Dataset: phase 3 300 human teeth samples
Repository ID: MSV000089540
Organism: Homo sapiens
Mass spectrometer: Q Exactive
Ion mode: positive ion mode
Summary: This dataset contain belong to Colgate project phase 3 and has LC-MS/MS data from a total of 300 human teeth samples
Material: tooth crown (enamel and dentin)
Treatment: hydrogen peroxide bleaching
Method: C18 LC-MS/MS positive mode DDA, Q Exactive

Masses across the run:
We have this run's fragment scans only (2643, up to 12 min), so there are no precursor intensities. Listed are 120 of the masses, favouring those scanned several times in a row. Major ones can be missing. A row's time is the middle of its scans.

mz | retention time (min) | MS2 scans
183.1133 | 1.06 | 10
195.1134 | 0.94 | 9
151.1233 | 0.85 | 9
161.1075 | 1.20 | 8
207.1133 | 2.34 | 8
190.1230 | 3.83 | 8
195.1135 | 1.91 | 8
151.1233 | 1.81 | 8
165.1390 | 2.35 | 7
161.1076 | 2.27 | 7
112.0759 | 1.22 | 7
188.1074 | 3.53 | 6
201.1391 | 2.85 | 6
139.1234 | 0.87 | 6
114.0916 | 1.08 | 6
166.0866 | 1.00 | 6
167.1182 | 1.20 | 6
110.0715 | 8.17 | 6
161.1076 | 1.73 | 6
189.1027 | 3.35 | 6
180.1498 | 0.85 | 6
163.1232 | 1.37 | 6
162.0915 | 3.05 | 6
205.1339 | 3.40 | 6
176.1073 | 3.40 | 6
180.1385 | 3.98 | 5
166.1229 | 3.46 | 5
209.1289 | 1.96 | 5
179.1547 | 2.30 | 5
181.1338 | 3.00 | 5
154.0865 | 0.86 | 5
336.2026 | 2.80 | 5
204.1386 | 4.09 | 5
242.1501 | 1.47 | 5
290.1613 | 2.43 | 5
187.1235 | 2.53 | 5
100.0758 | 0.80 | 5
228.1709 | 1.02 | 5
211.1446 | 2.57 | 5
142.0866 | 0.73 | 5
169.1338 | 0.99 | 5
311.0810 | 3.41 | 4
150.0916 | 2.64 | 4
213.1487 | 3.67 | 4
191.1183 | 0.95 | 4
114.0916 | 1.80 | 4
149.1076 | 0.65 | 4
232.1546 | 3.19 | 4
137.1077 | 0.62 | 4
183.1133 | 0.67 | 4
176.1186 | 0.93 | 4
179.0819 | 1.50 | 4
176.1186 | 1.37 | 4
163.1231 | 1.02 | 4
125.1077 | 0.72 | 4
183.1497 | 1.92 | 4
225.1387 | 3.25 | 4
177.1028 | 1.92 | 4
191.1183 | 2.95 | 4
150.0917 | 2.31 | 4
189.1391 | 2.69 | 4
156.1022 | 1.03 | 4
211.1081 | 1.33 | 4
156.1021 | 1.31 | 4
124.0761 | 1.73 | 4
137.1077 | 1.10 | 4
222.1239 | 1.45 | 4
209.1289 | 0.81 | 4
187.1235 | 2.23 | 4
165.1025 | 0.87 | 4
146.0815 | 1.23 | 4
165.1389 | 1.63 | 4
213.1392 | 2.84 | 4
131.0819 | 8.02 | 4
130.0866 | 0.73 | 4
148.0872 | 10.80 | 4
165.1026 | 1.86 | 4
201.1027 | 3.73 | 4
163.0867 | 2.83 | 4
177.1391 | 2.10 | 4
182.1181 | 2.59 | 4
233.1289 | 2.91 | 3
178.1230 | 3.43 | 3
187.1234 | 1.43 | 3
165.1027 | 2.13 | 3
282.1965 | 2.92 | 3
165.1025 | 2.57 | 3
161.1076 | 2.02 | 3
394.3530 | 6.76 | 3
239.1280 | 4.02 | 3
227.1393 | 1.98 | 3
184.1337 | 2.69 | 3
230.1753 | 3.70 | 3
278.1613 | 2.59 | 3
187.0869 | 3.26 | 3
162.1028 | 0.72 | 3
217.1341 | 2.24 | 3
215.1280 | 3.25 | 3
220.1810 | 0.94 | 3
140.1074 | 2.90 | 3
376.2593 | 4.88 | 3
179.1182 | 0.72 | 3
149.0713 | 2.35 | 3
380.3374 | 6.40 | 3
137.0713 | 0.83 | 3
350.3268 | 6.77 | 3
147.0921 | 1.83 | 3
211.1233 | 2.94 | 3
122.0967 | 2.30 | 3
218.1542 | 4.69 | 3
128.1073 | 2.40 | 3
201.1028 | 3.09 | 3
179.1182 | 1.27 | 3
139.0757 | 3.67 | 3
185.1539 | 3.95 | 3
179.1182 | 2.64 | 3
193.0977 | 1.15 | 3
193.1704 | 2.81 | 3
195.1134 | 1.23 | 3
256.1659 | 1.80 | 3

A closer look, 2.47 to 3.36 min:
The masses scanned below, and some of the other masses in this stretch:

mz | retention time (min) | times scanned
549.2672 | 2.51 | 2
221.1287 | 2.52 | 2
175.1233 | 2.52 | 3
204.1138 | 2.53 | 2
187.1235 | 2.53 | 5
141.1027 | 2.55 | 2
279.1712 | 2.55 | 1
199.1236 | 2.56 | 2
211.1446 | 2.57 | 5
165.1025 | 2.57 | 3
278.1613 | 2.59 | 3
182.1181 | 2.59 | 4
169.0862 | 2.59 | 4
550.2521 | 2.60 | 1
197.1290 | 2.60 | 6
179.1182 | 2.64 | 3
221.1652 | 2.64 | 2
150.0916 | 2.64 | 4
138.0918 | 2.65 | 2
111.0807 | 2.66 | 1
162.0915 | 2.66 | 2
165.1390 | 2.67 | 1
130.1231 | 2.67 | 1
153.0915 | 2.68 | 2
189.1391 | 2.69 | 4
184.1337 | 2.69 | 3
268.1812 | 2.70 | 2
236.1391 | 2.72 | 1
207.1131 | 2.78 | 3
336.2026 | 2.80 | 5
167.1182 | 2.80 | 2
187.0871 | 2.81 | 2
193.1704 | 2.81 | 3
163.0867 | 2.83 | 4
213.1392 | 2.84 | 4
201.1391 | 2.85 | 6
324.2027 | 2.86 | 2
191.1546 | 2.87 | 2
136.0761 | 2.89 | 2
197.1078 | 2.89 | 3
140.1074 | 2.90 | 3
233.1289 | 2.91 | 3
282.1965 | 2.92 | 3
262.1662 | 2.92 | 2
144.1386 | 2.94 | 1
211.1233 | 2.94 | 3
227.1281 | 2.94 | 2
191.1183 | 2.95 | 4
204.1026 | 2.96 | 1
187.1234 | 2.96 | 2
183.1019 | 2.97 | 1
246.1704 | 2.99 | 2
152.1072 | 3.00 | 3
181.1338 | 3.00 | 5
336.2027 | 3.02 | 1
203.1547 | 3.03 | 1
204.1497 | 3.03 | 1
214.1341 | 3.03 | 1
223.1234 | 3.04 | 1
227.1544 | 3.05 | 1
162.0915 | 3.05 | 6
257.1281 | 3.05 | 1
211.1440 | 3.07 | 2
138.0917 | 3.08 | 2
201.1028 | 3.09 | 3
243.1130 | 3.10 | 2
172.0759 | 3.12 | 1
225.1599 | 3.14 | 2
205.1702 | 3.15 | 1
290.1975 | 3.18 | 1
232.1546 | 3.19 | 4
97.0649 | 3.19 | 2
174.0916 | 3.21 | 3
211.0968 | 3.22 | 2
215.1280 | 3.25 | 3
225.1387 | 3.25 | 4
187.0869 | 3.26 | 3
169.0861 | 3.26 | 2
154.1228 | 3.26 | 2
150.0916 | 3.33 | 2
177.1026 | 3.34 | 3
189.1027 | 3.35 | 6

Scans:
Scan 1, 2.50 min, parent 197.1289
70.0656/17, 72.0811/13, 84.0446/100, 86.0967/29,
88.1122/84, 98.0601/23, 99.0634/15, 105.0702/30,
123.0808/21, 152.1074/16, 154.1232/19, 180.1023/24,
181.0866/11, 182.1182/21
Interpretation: Ion formula probably C10H17N2O2+.
Assigned peaks: 70.0656: C4H8N+; 72.0811: C4H10N+; 84.0446: C4H6NO+; 86.0967: C5H12N+; 88.1122: C5H14N+; 98.0601: C5H8NO+; 105.0702: C8H9+; 123.0808: C8H11O+; 152.1074: C9H14NO+; 154.1232: C9H16NO+; 180.1023: C10H14NO2+

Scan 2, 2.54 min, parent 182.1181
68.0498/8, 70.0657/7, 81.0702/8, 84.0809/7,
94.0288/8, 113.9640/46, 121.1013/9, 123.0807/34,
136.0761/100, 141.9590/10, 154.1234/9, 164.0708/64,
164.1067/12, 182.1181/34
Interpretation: Likely formula C10H15NO2 ([M+H]+, ion C10H16NO2+).
Assigned peaks: 68.0498: C4H6N+; 70.0657: C4H8N+; 81.0702: C6H9+; 84.0809: C5H10N+; 94.0288: C5H4NO+; 121.1013: C9H13+; 123.0807: C8H11O+; 136.0761: C8H10NO+; 154.1234: C9H16NO+; 164.1067: C10H14NO+; 182.1181: C10H16NO2+ precursor

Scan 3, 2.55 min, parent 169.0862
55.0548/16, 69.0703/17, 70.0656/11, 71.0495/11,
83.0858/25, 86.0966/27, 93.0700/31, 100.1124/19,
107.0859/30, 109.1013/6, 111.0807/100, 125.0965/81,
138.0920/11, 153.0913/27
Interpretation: Mass differences fit CO2 to 125.0965, C3H2O3 to 83.0858. Small ions: 125.0965 C8H13O+, 111.0807 C7H11O+, 109.1013 C8H13+, 107.0859 C8H11+, 93.0700 C7H9+, 83.0858 C6H11+, 71.0495 C4H7O+, 69.0703 C5H9+, 55.0548 C4H7+. No formula scored well. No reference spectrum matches.

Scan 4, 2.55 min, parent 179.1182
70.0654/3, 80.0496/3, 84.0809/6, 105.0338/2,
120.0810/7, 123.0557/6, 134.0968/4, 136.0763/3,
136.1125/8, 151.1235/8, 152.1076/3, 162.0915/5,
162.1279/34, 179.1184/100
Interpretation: Composition C10H15N2O+; not identified further.
Assigned peaks: 70.0654: C4H8N+; 80.0496: C5H6N+; 84.0809: C5H10N+; 105.0338: C7H5O+; 120.0810: C8H10N+; 123.0557: C6H7N2O+; 134.0968: C9H12N+; 136.0763: C8H10NO+; 136.1125: C9H14N+; 151.1235: C9H15N2+; 152.1076: C9H14NO+; 162.0915: C10H12NO+; 179.1184: C10H15N2O+ precursor

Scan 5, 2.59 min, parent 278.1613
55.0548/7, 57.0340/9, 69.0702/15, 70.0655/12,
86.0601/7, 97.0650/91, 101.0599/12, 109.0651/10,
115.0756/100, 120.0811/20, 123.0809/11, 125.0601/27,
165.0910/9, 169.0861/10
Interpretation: Ion formula probably C12H24NO6+. A better scan would help confirm this.
Assigned peaks: 55.0548: C4H7+; 57.0340: C3H5O+; 69.0702: C5H9+; 97.0650: C6H9O+; 101.0599: C5H9O2+; 109.0651: C7H9O+; 115.0756: C6H11O2+; 123.0809: C8H11O+; 125.0601: C7H9O2+; 165.0910: C10H13O2+; 169.0861: C9H13O3+

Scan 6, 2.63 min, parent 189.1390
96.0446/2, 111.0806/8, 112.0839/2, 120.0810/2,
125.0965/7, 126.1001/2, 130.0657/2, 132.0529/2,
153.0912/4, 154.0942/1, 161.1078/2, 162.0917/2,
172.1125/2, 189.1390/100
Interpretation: Ion formula probably C12H17N2+. A better scan would help confirm this.

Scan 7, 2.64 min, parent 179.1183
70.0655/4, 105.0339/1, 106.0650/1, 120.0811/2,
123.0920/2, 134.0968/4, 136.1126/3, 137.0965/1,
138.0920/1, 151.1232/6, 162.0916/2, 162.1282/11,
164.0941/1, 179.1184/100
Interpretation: Composition C10H15N2O+; not identified further.
Assigned peaks: 70.0655: C4H8N+; 105.0339: C7H5O+; 106.0650: C7H8N+; 120.0811: C8H10N+; 123.0920: C7H11N2+; 134.0968: C9H12N+; 136.1126: C9H14N+; 137.0965: C9H13O+; 138.0920: C8H12NO+; 151.1232: C9H15N2+; 162.0916: C10H12NO+; 164.0941: C9H12N2O+•; 179.1184: C10H15N2O+ precursor

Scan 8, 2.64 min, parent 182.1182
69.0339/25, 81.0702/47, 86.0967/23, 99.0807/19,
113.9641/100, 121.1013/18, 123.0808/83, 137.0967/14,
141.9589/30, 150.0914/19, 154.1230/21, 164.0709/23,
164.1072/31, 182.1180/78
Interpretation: Likely formula C10H15NO2 ([M+H]+, ion C10H16NO2+).
Assigned peaks: 69.0339: C4H5O+; 81.0702: C6H9+; 86.0967: C5H12N+; 99.0807: C6H11O+; 121.1013: C9H13+; 123.0808: C8H11O+; 137.0967: C9H13O+; 150.0914: C9H12NO+; 154.1230: C9H16NO+; 164.1072: C10H14NO+; 182.1180: C10H16NO2+ precursor

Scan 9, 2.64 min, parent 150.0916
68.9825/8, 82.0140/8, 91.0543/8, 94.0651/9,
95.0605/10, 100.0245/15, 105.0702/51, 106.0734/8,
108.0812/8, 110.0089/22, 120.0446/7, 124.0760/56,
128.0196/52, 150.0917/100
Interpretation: Ion formula probably C9H12NO+.
Assigned peaks: 91.0543: C7H7+; 94.0651: C6H8N+; 105.0702: C8H9+; 108.0812: C7H10N+; 120.0446: C7H6NO+; 124.0760: C7H10NO+; 150.0917: C9H12NO+ precursor

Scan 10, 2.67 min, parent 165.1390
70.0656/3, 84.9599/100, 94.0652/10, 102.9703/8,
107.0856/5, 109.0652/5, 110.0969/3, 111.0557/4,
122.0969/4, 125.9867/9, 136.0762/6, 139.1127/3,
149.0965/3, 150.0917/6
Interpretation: Ion formula probably C10H17N2+. A better scan would help confirm this. Some main peaks are unassigned, so the spectrum may be mixed.

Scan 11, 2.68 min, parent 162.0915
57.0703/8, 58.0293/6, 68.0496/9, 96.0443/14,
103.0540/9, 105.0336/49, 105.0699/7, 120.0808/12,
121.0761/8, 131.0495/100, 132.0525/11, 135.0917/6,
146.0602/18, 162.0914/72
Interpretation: Likely formula C10H11NO ([M+H]+, ion C10H12NO+).
Assigned peaks: 57.0703: C4H9+; 58.0293: C2H4NO+; 68.0496: C4H6N+; 96.0443: C5H6NO+; 103.0540: C8H7+; 105.0336: C7H5O+; 105.0699: C8H9+; 120.0808: C8H10N+; 131.0495: C9H7O+; 146.0602: C9H8NO+; 162.0914: C10H12NO+ precursor

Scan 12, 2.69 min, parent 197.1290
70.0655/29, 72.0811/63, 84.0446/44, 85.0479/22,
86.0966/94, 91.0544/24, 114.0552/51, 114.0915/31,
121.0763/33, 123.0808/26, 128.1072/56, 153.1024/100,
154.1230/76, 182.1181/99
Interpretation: Ion formula probably C10H17N2O2+.
Assigned peaks: 70.0655: C4H8N+; 72.0811: C4H10N+; 84.0446: C4H6NO+; 86.0966: C5H12N+; 91.0544: C7H7+; 114.0552: C5H8NO2+; 114.0915: C6H12NO+; 121.0763: C7H9N2+; 123.0808: C8H11O+; 128.1072: C7H14NO+; 153.1024: C8H13N2O+; 154.1230: C9H16NO+

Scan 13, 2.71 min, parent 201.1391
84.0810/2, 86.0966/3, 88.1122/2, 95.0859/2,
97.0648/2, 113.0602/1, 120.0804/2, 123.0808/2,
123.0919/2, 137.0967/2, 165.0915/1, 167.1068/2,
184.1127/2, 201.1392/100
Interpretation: Composition C13H17N2+; not identified further. A better scan would help confirm this.

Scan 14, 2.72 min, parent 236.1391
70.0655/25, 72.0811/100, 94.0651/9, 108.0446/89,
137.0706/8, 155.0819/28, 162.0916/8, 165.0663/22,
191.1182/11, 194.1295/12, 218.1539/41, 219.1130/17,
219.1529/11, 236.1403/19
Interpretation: Likely formula C12H17N3O2 ([M+H]+, ion C12H18N3O2+).
Possible structures for C12H17N3O2 [M+H]+ (probability): Cn1cccc1C(=O)NCC(=O)N1CCCC1 (in silico) (0.07); Inidascamine, NC(C(=O)N1CCCC1)C(O)c1ccncc1 (0.04); other (0.89)
Assigned peaks: 70.0655: C4H8N+; 72.0811: C4H10N+; 94.0651: C6H8N+; 108.0446: C6H6NO+; 137.0706: C7H9N2O+; 155.0819: C7H11N2O2+; 162.0916: C10H12NO+; 165.0663: C8H9N2O2+; 191.1182: C11H15N2O+; 194.1295: C10H16N3O+; 219.1130: C12H15N2O2+; 236.1403: C12H18N3O2+ precursor

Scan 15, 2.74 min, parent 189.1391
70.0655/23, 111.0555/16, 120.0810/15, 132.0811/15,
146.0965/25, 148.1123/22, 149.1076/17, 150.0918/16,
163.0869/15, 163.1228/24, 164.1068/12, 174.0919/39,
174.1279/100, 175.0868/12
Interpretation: Ion formula probably C12H17N2+.

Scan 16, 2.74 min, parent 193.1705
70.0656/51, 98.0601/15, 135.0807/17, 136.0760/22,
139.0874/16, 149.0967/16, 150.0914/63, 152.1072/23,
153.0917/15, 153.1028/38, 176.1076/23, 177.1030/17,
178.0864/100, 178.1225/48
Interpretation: Ion formula probably C12H21N2+. A better scan would help confirm this. Some main peaks are unassigned, so the spectrum may be mixed.

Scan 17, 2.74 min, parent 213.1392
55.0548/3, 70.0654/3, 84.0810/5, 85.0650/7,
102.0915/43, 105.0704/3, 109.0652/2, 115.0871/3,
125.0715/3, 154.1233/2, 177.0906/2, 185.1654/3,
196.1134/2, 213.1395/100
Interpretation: Composition C14H17N2+; not identified further. A better scan would help confirm this.

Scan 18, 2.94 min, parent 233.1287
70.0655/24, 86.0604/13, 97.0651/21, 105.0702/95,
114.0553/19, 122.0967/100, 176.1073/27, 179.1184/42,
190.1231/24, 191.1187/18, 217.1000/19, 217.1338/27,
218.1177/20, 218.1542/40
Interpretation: Ion formula probably C13H17N2O2+.
Assigned peaks: 70.0655: C4H8N+; 86.0604: C4H8NO+; 97.0651: C6H9O+; 105.0702: C8H9+; 114.0553: C5H8NO2+; 122.0967: C8H12N+; 176.1073: C11H14NO+; 179.1184: C10H15N2O+; 190.1231: C12H16NO+; 191.1187: C11H15N2O+

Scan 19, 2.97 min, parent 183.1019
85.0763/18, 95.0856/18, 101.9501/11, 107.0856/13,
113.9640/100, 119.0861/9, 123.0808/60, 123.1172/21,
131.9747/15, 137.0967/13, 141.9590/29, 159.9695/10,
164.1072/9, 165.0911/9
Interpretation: Likely formula C10H14O3 ([M+H]+, ion C10H15O3+).

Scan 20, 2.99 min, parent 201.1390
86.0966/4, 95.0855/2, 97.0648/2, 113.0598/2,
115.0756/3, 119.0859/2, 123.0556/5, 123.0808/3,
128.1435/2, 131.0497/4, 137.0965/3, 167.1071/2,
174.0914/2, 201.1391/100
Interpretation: Small ions: 119.0859 C9H11+, 95.0855 C7H11+. No formula scored well. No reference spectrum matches.

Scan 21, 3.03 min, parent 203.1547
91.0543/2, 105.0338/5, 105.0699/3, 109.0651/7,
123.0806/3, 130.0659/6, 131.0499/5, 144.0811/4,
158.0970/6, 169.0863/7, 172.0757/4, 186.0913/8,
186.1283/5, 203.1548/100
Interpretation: Ion formula probably C13H19N2+. A better scan would help confirm this.

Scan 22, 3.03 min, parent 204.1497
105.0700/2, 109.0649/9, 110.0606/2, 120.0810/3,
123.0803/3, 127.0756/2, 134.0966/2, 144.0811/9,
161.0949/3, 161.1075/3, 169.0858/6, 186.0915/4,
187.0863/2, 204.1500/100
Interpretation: Small ions: 161.1075 C10H13N2+, 144.0811 C10H10N+, 134.0966 C9H12N+, 120.0810 C8H10N+, 105.0700 C8H9+. Often a marker: 120.0810 (phenylalanine immonium); isomers are possible. No formula scored well. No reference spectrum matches.

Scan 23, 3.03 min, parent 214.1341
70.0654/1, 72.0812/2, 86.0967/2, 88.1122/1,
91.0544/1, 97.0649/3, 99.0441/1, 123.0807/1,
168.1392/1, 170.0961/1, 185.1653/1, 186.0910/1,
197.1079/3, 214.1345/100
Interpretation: Ion formula probably C13H16N3+. A better scan would help confirm this.

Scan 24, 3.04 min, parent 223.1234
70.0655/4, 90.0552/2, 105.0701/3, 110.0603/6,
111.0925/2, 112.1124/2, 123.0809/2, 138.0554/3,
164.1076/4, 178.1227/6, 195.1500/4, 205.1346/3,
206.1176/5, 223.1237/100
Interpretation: Small ions: 105.0701 C8H9+, 90.0552 C3H8NO2+, 70.0655 C4H8N+. Often a marker: 70.0655 (proline immonium); isomers are possible. No formula scored well. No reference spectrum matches.

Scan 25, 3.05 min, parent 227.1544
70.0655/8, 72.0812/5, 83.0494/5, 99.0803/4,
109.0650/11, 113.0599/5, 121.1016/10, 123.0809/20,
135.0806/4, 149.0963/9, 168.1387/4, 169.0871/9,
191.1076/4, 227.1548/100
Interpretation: Ion formula probably C15H19N2+. A better scan would help confirm this.

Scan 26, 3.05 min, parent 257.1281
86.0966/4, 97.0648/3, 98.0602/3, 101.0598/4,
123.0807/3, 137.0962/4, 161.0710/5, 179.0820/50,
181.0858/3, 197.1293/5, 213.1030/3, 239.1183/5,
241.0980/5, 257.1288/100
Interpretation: Ion formula probably C15H17N2O2+.
Assigned peaks: 86.0966: C5H12N+; 97.0648: C6H9O+; 98.0602: C5H8NO+; 101.0598: C5H9O2+; 123.0807: C8H11O+; 137.0962: C9H13O+; 161.0710: C9H9N2O+; 179.0820: C9H11N2O2+; 213.1030: C13H13N2O+; 239.1183: C15H15N2O+; 241.0980: C14H13N2O2+; 257.1288: C15H17N2O2+ precursor

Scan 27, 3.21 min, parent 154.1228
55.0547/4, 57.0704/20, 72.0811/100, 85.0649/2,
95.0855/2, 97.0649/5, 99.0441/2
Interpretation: Composition C9H16NO+; not identified further.
Assigned peaks: 57.0704: C4H9+; 72.0811: C4H10N+; 97.0649: C6H9O+

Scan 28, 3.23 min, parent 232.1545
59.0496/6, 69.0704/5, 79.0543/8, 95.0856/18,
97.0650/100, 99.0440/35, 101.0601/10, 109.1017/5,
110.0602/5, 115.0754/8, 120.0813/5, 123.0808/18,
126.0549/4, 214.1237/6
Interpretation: Composition C11H22NO4+; not identified further.
Assigned peaks: 59.0496: C3H7O+; 69.0704: C5H9+; 79.0543: C6H7+; 95.0856: C7H11+; 97.0650: C6H9O+; 99.0440: C5H7O2+; 101.0601: C5H9O2+; 109.1017: C8H13+; 115.0754: C6H11O2+; 123.0808: C8H11O+

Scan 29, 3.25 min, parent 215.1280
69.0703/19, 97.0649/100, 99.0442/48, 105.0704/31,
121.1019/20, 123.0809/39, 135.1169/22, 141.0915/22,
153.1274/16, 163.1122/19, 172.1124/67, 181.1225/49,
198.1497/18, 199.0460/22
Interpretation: Composition C11H19O4+; not identified further.
Assigned peaks: 69.0703: C5H9+; 97.0649: C6H9O+; 99.0442: C5H7O2+; 105.0704: C8H9+; 121.1019: C9H13+; 123.0809: C8H11O+; 135.1169: C10H15+; 141.0915: C8H13O2+; 153.1274: C10H17O+

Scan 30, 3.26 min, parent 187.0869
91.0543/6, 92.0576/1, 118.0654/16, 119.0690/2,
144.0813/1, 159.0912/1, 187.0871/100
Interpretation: Likely formula C11H10N2O ([M+H]+, ion C11H11N2O+).
Possible structures for C11H10N2O [M+H]+ (probability): 4-benzylidene-2-methyl-1H-imidazol-5-one, CC1=NC(=Cc2ccccc2)C(=O)N1 (0.28); other (0.72)
Assigned peaks: 91.0543: C7H7+; 118.0654: C8H8N+; 144.0813: C10H10N+; 159.0912: C10H11N2+; 187.0871: C11H11N2O+ precursor

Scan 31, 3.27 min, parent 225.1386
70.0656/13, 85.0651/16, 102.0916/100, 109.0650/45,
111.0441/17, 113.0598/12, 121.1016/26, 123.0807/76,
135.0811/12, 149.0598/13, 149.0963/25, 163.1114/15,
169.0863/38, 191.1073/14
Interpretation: Ion formula probably C15H17N2+. May be an in-source fragment. Some main peaks are unassigned, so the spectrum may be mixed.

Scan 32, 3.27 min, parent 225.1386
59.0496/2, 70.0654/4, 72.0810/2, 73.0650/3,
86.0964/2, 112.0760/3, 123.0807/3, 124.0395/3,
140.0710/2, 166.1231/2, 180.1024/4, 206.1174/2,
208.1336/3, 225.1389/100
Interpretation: Ion formula probably C15H17N2+. May be an in-source fragment.

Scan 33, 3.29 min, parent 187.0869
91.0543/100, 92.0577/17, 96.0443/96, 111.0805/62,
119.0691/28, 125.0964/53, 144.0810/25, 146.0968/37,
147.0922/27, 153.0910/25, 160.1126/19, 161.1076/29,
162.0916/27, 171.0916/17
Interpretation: Ion formula probably C11H11N2O+. A better scan would help confirm this.
Possible structures for C11H10N2O [M+H]+ (probability): Amphenidone, Nc1cccc(-n2ccccc2=O)c1 (0.15); other (0.85)
Assigned peaks: 91.0543: C7H7+; 96.0443: C5H6NO+; 144.0810: C10H10N+

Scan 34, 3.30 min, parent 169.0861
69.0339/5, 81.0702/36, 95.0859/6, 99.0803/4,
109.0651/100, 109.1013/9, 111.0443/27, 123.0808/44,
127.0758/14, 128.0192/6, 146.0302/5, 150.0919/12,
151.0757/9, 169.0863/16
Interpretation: Composition C9H13O3+; not identified further.
Assigned peaks: 69.0339: C4H5O+; 81.0702: C6H9+; 95.0859: C7H11+; 99.0803: C6H11O+; 109.0651: C7H9O+; 111.0443: C6H7O2+; 123.0808: C8H11O+; 127.0758: C7H11O2+; 151.0757: C9H11O2+; 169.0863: C9H13O3+ precursor

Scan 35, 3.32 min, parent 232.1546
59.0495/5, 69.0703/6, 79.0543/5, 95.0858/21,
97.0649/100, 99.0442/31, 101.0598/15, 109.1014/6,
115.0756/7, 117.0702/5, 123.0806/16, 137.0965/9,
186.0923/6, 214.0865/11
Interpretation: Likely formula C11H18O4 ([M+NH4]+, ion C11H22NO4+).
Assigned peaks: 59.0495: C3H7O+; 69.0703: C5H9+; 79.0543: C6H7+; 95.0858: C7H11+; 97.0649: C6H9O+; 99.0442: C5H7O2+; 101.0598: C5H9O2+; 109.1014: C8H13+; 115.0756: C6H11O2+; 117.0702: C9H9+; 123.0806: C8H11O+; 137.0965: C9H13O+

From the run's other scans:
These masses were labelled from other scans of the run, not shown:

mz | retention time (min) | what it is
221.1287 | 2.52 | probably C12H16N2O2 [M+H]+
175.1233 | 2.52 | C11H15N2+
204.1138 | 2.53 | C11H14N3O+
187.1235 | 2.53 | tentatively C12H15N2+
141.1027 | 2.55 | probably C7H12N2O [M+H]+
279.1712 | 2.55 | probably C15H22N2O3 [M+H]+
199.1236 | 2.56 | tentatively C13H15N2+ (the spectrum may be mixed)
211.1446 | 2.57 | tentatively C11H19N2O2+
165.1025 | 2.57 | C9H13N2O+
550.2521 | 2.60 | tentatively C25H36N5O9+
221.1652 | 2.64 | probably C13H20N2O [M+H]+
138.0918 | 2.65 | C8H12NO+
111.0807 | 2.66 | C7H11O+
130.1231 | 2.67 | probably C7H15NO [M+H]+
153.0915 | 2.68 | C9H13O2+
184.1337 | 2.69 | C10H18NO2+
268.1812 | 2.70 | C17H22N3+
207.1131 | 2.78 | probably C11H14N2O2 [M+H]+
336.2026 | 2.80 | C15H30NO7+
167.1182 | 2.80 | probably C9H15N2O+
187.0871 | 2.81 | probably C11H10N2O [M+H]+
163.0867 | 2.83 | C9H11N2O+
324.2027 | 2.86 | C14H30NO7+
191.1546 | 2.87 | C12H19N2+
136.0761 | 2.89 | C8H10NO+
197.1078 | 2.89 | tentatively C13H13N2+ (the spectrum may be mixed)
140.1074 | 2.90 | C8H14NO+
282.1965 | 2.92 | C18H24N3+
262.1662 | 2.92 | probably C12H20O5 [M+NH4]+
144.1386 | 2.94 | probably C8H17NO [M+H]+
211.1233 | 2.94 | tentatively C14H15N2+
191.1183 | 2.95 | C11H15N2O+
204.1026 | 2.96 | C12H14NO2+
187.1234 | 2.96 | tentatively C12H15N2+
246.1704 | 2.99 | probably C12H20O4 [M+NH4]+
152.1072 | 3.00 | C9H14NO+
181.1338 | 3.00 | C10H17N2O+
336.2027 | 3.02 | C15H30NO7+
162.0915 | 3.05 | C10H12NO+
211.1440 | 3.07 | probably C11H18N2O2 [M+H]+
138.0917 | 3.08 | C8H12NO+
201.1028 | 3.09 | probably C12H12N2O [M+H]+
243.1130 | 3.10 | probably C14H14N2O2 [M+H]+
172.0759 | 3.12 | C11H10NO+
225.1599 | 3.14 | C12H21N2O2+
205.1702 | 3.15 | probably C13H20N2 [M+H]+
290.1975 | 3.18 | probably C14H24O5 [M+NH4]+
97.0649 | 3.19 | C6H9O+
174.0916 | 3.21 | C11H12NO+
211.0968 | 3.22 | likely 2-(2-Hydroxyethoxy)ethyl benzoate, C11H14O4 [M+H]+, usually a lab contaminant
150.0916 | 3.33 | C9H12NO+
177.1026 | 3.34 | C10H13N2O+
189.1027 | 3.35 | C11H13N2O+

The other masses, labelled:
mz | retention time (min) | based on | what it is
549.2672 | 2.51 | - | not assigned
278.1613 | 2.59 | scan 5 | tentatively C12H24NO6+
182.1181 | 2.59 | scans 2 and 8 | probably C10H15NO2 [M+H]+
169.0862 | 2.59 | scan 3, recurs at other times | not assigned (perhaps background, or a peak's tail)
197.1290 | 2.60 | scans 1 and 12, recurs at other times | tentatively C10H17N2O2+ (perhaps background, or a peak's tail)
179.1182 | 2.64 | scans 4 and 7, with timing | probably [M+NH4]+ of the molecule that gives 162.0915 (C10H11NO)
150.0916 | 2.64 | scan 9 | tentatively C9H12NO+
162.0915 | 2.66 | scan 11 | probably C10H11NO [M+H]+
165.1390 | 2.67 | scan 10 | tentatively C10H17N2+ (the spectrum may be mixed)
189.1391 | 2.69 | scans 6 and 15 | tentatively C12H17N2+
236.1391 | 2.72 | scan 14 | probably C12H17N3O2 [M+H]+
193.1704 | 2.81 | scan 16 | tentatively C12H21N2+ (the spectrum may be mixed)
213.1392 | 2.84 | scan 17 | probably C14H17N2+
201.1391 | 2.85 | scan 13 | probably C13H17N2+
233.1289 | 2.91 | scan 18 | tentatively C13H17N2O2+
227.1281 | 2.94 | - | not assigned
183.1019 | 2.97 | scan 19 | probably C10H14O3 [M+H]+
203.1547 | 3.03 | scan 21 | tentatively C13H19N2+
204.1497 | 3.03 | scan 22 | not assigned
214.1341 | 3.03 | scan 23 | tentatively C13H16N3+
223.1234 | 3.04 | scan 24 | not assigned
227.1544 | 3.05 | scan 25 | tentatively C15H19N2+
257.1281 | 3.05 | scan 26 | tentatively C15H17N2O2+
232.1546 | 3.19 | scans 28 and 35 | probably C11H18O4 [M+NH4]+
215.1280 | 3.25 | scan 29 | C11H19O4+
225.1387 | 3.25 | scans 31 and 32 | tentatively C15H17N2+ (the spectrum may be mixed)
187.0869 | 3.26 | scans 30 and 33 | probably C11H10N2O [M+H]+
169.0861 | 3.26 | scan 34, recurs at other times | C9H13O3+ (perhaps background, or a peak's tail)
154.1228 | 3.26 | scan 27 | C9H16NO+

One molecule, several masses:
- At 2.66 min, 2 masses probably come from one molecule, C10H11NO: 162.0915 [M+H]+ and 179.1182 [M+NH4]+.